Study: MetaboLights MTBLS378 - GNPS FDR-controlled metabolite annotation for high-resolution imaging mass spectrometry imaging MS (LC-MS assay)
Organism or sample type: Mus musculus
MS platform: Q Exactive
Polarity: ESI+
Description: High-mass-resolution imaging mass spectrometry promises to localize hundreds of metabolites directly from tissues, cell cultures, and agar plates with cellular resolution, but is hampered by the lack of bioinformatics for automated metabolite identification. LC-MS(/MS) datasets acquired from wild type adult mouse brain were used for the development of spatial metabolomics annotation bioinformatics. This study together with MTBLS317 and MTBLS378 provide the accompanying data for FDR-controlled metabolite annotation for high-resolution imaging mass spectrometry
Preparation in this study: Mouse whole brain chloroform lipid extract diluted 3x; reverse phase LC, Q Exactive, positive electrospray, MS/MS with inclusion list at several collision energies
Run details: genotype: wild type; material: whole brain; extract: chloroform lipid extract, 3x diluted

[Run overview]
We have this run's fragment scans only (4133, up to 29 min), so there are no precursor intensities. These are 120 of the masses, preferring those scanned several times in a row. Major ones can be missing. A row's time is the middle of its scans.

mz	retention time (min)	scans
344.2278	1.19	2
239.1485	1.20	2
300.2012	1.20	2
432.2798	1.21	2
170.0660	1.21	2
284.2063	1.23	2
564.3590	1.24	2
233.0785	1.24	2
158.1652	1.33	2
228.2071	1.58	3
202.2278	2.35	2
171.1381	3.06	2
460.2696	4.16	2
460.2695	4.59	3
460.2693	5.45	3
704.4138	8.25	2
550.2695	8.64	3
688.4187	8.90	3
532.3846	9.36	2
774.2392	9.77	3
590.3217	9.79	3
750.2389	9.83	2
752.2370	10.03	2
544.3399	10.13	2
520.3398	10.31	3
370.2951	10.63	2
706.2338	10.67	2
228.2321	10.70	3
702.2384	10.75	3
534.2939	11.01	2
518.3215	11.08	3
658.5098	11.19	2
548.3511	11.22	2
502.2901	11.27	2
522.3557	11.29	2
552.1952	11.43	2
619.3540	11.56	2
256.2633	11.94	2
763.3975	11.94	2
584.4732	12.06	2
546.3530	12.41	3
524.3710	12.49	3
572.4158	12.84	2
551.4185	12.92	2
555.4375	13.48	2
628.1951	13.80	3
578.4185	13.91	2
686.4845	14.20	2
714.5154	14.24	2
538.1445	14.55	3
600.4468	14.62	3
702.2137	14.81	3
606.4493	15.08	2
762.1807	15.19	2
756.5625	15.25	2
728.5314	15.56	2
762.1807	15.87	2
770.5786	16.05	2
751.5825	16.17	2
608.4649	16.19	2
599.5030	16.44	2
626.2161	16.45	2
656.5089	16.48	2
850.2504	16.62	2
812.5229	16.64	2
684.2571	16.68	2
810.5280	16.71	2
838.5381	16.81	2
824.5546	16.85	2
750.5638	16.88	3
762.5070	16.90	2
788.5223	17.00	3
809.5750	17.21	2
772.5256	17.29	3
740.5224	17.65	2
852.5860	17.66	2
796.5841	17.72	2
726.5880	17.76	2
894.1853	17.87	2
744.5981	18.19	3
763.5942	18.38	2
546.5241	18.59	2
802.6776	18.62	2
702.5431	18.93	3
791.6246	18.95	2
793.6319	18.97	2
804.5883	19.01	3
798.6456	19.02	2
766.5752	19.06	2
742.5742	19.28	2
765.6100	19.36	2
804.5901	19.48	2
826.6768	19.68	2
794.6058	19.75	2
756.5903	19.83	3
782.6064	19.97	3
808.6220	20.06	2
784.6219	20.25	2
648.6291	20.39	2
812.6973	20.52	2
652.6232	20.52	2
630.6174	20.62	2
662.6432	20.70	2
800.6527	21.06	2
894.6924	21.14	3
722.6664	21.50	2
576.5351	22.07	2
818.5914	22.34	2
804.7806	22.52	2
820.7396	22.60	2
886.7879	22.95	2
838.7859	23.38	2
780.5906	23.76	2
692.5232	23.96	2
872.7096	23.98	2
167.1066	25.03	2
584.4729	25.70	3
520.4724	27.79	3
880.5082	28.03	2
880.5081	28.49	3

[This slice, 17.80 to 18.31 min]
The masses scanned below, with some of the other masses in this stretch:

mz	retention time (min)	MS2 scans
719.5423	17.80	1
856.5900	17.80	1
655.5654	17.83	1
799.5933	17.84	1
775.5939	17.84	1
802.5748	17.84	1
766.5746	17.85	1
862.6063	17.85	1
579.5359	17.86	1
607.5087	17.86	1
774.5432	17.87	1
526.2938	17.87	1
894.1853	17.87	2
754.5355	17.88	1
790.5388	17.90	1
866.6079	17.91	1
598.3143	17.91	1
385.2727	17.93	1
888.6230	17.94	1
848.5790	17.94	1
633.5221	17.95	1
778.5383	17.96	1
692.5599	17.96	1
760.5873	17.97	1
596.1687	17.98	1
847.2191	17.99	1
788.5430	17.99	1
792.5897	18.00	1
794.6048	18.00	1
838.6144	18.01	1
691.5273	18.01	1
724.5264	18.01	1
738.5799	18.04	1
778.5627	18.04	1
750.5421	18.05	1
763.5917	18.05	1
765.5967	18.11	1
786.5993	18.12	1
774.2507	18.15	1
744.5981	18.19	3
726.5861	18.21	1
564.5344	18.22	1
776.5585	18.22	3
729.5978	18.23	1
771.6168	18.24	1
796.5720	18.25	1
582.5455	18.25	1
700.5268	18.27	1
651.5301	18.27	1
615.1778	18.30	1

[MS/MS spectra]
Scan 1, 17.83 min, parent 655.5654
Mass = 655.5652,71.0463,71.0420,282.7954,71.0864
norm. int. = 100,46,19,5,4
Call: Ion formula probably C43H75O4+. A better scan would help confirm this.

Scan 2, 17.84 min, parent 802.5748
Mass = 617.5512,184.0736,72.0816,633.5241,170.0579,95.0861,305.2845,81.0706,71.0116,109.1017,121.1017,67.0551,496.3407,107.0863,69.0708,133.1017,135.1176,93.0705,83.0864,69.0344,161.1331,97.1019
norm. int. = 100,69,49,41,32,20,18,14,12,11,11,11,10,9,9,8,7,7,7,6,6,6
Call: Ion formula probably C47H81NO7P+. Estimated probability 0.58. Class: Glycerophospholipids.
Peak assignments: 617.5512 = C40H73O4+; 305.2845 = C21H37O+; 170.0579 = C4H13NO4P+; 161.1331 = C12H17+; 135.1176 = C10H15+; 133.1017 = C10H13+; 121.1017 = C9H13+; 109.1017 = C8H13+; 107.0863 = C8H11+; 97.1019 = C7H13+; 95.0861 = C7H11+; 93.0705 = C7H9+; 83.0864 = C6H11+; 81.0706 = C6H9+; 72.0816 = C4H10N+; 69.0708 = C5H9+; 69.0344 = C4H5O+; 67.0551 = C5H7+

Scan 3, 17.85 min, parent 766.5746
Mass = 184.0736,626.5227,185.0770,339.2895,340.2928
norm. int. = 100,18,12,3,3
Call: Level 3: PC O-36:5 | C44H80NO7P | [M+H]+.

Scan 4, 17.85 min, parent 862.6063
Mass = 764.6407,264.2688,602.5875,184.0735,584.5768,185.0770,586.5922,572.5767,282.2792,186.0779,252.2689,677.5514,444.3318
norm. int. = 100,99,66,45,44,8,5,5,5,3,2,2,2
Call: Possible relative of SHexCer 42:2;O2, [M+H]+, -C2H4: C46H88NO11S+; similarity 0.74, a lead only.

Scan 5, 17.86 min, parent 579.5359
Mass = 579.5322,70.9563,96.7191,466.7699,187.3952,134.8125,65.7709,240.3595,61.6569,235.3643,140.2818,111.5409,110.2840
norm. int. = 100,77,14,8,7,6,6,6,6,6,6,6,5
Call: Ion formula probably C37H71O4+. A better scan would help confirm this.

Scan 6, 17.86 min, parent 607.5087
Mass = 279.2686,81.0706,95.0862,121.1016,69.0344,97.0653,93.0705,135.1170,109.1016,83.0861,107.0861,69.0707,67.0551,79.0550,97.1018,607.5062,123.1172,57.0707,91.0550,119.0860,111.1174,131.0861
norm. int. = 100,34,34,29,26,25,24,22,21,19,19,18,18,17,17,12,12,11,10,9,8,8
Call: Ion formula probably C41H67O3+. Estimated probability 0.78.
Peak assignments: 607.5062 = precursor; 279.2686 = C19H35O+; 135.1170 = C10H15+; 131.0861 = C10H11+; 123.1172 = C9H15+; 121.1016 = C9H13+; 119.0860 = C9H11+; 111.1174 = C8H15+; 109.1016 = C8H13+; 107.0861 = C8H11+; 97.1018 = C7H13+; 97.0653 = C6H9O+; 95.0862 = C7H11+; 93.0705 = C7H9+; 91.0550 = C7H7+; 83.0861 = C6H11+; 81.0706 = C6H9+; 79.0550 = C6H7+; 69.0707 = C5H9+; 69.0344 = C4H5O+; 67.0551 = C5H7+; 57.0707 = C4H9+

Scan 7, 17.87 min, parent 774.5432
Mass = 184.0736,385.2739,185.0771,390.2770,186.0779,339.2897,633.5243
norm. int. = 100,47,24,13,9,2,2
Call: The ion is C45H77NO7P+. Estimated probability 0.99.
Peak assignments: 390.2770 = C20H41NO4P+; 385.2739 = C25H37O3+

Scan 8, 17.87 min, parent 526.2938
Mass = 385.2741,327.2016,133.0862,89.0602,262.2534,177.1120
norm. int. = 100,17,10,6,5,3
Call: lysophosphatidylethanolamine; LPE 22:6; C27H44NO7P; [M+H]+. Double-bond position and branching are not determined.
Peak assignments: 385.2741 = C25H37O3+; 262.2534 = C18H32N+

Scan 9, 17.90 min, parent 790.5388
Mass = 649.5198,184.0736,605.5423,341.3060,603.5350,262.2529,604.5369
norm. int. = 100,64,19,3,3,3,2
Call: Ion formula probably C45H77NO8P+. Estimated probability 0.89.
Peak assignments: 649.5198 = C43H69O4+

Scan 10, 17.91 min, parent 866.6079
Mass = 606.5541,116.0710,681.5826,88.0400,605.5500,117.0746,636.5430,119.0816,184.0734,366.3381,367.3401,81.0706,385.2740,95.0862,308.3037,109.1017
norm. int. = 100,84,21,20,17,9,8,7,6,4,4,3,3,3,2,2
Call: By mass alone: 119.0816 C4H11N2O2+, 116.0710 C5H10NO2+, 88.0400 C3H6NO2+.

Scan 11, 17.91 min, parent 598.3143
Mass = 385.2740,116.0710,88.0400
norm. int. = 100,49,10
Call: Formula candidates: C30H49NO9P+ 0.60. Top candidate: [M+H]+ of C30H48NO9P. Under C30H49NO9P+: assigned ions: 385.2740 C25H37O3+, 116.0710 C5H10NO2+, 88.0400 C3H6NO2+.

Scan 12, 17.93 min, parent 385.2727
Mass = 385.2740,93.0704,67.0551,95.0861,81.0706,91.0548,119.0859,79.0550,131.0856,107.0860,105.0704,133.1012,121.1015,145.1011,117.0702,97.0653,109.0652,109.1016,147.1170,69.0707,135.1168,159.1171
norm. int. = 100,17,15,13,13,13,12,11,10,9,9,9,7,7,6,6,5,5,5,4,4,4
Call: The ion is C25H37O3+. Estimated probability 0.99.
Peak assignments: 385.2740 = precursor; 159.1171 = C12H15+; 147.1170 = C11H15+; 145.1011 = C11H13+; 135.1168 = C10H15+; 133.1012 = C10H13+; 131.0856 = C10H11+; 121.1015 = C9H13+; 119.0859 = C9H11+; 117.0702 = C9H9+; 109.1016 = C8H13+; 109.0652 = C7H9O+; 107.0860 = C8H11+; 105.0704 = C8H9+; 97.0653 = C6H9O+; 95.0861 = C7H11+; 93.0704 = C7H9+; 91.0548 = C7H7+; 81.0706 = C6H9+; 79.0550 = C6H7+; 69.0707 = C5H9+; 67.0551 = C5H7+

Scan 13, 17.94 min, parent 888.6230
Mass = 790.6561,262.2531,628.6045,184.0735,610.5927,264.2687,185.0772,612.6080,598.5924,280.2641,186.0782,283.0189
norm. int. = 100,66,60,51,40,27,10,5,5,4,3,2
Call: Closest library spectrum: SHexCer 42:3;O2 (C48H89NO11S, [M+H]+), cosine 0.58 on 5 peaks; too weak to name it.

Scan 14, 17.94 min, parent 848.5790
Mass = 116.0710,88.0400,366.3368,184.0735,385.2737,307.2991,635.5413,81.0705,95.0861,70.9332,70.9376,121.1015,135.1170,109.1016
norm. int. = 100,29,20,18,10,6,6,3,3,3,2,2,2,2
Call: By mass alone: 116.0710 C5H10NO2+, 88.0400 C3H6NO2+.

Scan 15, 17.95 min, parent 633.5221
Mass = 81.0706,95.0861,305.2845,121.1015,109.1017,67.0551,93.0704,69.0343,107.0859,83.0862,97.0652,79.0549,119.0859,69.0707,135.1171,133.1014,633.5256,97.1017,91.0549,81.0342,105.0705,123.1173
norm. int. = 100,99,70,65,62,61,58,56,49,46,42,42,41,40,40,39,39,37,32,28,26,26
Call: By mass alone: 135.1171 C10H15+, 133.1014 C10H13+, 123.1173 C9H15+, 121.1015 C9H13+, 119.0859 C9H11+, 109.1017 C8H13+, 107.0859 C8H11+, 105.0705 C8H9+, 97.1017 C7H13+, 97.0652 C6H9O+, 95.0861 C7H11+, 93.0704 C7H9+, 91.0549 C7H7+, 83.0862 C6H11+, 81.0706 C6H9+, 81.0342 C5H5O+, 79.0549 C6H7+. Commonly read as 91.0549 (benzyl or tropylium), though other structures fit. Formula candidates: C36H74O6P+ 0.37.

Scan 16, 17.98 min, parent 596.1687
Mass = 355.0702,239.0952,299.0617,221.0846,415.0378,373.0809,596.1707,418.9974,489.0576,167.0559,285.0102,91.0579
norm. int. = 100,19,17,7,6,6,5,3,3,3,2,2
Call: Likely siloxane background ion. Estimated probability 0.95.

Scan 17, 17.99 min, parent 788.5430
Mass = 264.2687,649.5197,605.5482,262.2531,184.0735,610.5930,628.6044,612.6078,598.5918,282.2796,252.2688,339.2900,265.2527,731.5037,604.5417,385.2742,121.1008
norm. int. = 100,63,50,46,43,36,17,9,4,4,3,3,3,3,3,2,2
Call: Ion formula probably C42H79NO10P+. Estimated probability 0.66.
Peak assignments: 605.5482 = C39H73O4+; 264.2687 = C18H34N+; 262.2531 = C18H32N+

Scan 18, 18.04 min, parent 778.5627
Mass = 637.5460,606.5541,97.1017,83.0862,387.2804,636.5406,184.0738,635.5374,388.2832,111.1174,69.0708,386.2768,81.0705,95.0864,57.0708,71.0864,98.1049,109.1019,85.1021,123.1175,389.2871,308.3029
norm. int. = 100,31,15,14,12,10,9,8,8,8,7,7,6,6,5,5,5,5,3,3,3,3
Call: Neutral losses: C2H8NO4P to 637.5460. By mass alone: 111.1174 C8H15+, 97.1017 C7H13+, 83.0862 C6H11+, 81.0705 C6H9+.

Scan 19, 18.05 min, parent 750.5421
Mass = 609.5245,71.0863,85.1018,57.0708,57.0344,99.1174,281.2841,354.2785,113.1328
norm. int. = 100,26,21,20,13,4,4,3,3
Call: The ion is C43H77NO7P+. Estimated probability 0.96.
Peak assignments: 609.5245 = C41H69O3+; 99.1174 = C7H15+; 85.1018 = C6H13+; 71.0863 = C5H11+; 57.0708 = C4H9+; 57.0344 = C3H5O+

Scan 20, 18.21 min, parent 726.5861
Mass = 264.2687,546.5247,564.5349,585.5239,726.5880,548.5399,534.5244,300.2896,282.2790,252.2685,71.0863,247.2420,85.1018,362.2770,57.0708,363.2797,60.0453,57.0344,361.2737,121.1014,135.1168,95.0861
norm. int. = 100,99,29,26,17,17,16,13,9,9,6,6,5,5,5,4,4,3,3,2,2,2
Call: HexCer 18:1;O2/18:1, C42H79NO8, [M+H]+; hexosylceramide by its class-specific fragments. Double-bond positions are not determined.
Peak assignments: 726.5880 = precursor; 585.5239 = C39H69O3+; 564.5349 = C36H70NO3+; 548.5399 = C36H70NO2+; 546.5247 = C36H68NO2+; 534.5244 = C35H68NO2+; 300.2896 = C18H38NO2+; 282.2790 = C18H36NO+; 264.2687 = C18H34N+; 252.2685 = C17H34N+; 247.2420 = C18H31+; 85.1018 = C6H13+; 71.0863 = C5H11+; 57.0708 = C4H9+

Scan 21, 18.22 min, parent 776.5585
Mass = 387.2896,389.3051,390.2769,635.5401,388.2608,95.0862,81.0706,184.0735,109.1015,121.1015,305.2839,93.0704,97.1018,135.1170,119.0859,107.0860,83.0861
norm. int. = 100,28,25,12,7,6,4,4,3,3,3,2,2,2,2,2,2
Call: C45H79NO7P+; most likely C45H78NO7P as [M+H]+. No structure assigned. Estimated probability 0.93. Class: Glycerophospholipids.
Peak assignments: 635.5401 = C43H71O3+; 390.2769 = C20H41NO4P+; 389.3051 = C25H41O3+; 388.2608 = C20H39NO4P+; 387.2896 = C25H39O3+; 95.0862 = C7H11+; 81.0706 = C6H9+

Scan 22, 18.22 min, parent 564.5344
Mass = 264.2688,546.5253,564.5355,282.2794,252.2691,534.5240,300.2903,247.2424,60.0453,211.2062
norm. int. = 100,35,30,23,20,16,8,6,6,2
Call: Level 3: Cer 18:1;O2/18:1 | C36H69NO3 | [M+H]+. Double-bond positions are not determined.
Peak assignments: 564.5355 = precursor; 546.5253 = C36H68NO2+; 534.5240 = C35H68NO2+; 300.2903 = C18H38NO2+; 282.2794 = C18H36NO+; 264.2688 = C18H34N+; 252.2691 = C17H34N+; 247.2424 = C18H31+; 60.0453 = C2H6NO+

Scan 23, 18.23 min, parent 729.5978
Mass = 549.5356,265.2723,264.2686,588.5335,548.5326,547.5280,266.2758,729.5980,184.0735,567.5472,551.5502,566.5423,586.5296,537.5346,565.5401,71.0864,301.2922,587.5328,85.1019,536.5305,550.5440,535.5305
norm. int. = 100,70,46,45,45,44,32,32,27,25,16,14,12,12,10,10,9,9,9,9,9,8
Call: Neutral losses: C6H10O5 to 567.5472, C6H12O6 to 549.5356. By mass alone: 85.1019 C6H13+.

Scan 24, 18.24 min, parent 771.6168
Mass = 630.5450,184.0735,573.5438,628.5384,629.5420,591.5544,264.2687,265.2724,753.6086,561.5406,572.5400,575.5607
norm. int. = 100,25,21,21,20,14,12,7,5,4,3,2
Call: Tentatively the lipid HexCer 38:2;O3 (C44H83NO9, [M+H]+). What was isolated is the M+1 isotope of that ion. Estimated probability 0.56.

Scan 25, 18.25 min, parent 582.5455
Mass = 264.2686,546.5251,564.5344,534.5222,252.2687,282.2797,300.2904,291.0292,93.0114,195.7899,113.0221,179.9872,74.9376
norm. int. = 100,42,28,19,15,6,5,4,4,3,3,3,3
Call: [M+H]+ of Cer 36:1;O3, C36H71NO4. Estimated probability 0.94.
Peak assignments: 564.5344 = C36H70NO3+; 546.5251 = C36H68NO2+; 300.2904 = C18H38NO2+; 282.2797 = C18H36NO+; 264.2686 = C18H34N+; 252.2687 = C17H34N+

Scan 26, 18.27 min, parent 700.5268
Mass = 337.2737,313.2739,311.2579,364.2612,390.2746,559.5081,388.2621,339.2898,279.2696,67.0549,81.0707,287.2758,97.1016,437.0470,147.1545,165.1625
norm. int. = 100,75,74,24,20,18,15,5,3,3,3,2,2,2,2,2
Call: C39H75NO7P+; most likely C39H74NO7P as [M+H]+. No structure assigned. Estimated probability 0.94.
Peak assignments: 559.5081 = C37H67O3+; 388.2621 = C20H39NO4P+; 364.2612 = C18H39NO4P+; 339.2898 = C21H39O3+; 337.2737 = C21H37O3+; 313.2739 = C19H37O3+; 311.2579 = C19H35O3+

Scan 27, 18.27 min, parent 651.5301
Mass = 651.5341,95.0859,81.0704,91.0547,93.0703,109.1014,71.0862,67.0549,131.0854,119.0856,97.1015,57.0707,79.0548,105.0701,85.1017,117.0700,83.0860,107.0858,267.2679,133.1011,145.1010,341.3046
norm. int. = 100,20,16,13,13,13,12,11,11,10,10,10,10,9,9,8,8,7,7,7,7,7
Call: By mass alone: 145.1010 C11H13+, 133.1011 C10H13+, 131.0854 C10H11+, 119.0856 C9H11+, 117.0700 C9H9+, 109.1014 C8H13+, 107.0858 C8H11+, 105.0701 C8H9+, 97.1015 C7H13+, 95.0859 C7H11+, 93.0703 C7H9+, 91.0547 C7H7+, 85.1017 C6H13+, 83.0860 C6H11+, 81.0704 C6H9+, 79.0548 C6H7+, 71.0862 C5H11+, 67.0549 C5H7+. Commonly read as 91.0547 (benzyl or tropylium), though other structures fit. Formula candidates: C38H71N2O6+ 0.30.

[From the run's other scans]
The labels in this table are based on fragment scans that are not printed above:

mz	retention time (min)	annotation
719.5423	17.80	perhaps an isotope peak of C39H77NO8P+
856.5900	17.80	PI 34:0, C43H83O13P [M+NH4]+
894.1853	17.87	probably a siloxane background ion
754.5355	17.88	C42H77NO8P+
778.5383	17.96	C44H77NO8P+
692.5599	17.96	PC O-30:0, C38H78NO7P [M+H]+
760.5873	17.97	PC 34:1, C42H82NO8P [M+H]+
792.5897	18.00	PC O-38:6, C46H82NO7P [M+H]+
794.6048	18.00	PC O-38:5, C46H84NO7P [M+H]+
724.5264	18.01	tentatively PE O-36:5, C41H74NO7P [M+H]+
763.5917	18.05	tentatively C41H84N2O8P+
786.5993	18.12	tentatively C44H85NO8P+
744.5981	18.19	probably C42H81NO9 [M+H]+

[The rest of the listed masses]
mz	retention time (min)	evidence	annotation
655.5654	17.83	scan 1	tentatively C43H75O4+
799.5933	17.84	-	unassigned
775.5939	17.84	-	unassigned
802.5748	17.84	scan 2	tentatively C47H81NO7P+
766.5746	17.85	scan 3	PC O-36:5, C44H80NO7P [M+H]+
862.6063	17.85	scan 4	unassigned
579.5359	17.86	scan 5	tentatively C37H71O4+
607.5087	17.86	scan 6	tentatively C41H67O3+
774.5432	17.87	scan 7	C45H77NO7P+
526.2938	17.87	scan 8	LPE 22:6, C27H44NO7P [M+H]+
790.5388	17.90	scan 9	tentatively C45H77NO8P+
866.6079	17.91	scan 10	unassigned
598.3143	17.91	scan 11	unassigned
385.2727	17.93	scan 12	C25H37O3+
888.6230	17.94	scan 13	unassigned
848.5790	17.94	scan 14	unassigned
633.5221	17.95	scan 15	unassigned
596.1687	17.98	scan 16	probably a siloxane background ion
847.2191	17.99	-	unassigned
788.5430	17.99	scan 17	tentatively C42H79NO10P+
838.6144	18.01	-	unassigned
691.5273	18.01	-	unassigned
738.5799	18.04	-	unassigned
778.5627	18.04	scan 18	unassigned
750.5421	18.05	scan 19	C43H77NO7P+
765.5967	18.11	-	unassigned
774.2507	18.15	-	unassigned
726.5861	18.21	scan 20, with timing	HexCer 18:1;O2/18:1, C42H79NO8 [M+H]+, though it may just be [M+H-H2O]+ of the molecule that gives 744.5981 (C42H81NO9)
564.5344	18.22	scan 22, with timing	Cer 18:1;O2/18:1, C36H69NO3 [M+H]+, though it may just be [M+H-H2O]+ of the molecule that gives 582.5455 (Cer 36:1;O3)
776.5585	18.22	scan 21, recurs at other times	probably C45H78NO7P [M+H]+ (perhaps background, or a peak's tail)
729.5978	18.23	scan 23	unassigned
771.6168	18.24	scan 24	perhaps an isotope peak of C44H84NO9+
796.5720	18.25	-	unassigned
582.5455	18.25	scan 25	Cer 36:1;O3, C36H71NO4 [M+H]+
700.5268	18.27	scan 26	probably C39H74NO7P [M+H]+
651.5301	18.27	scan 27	unassigned
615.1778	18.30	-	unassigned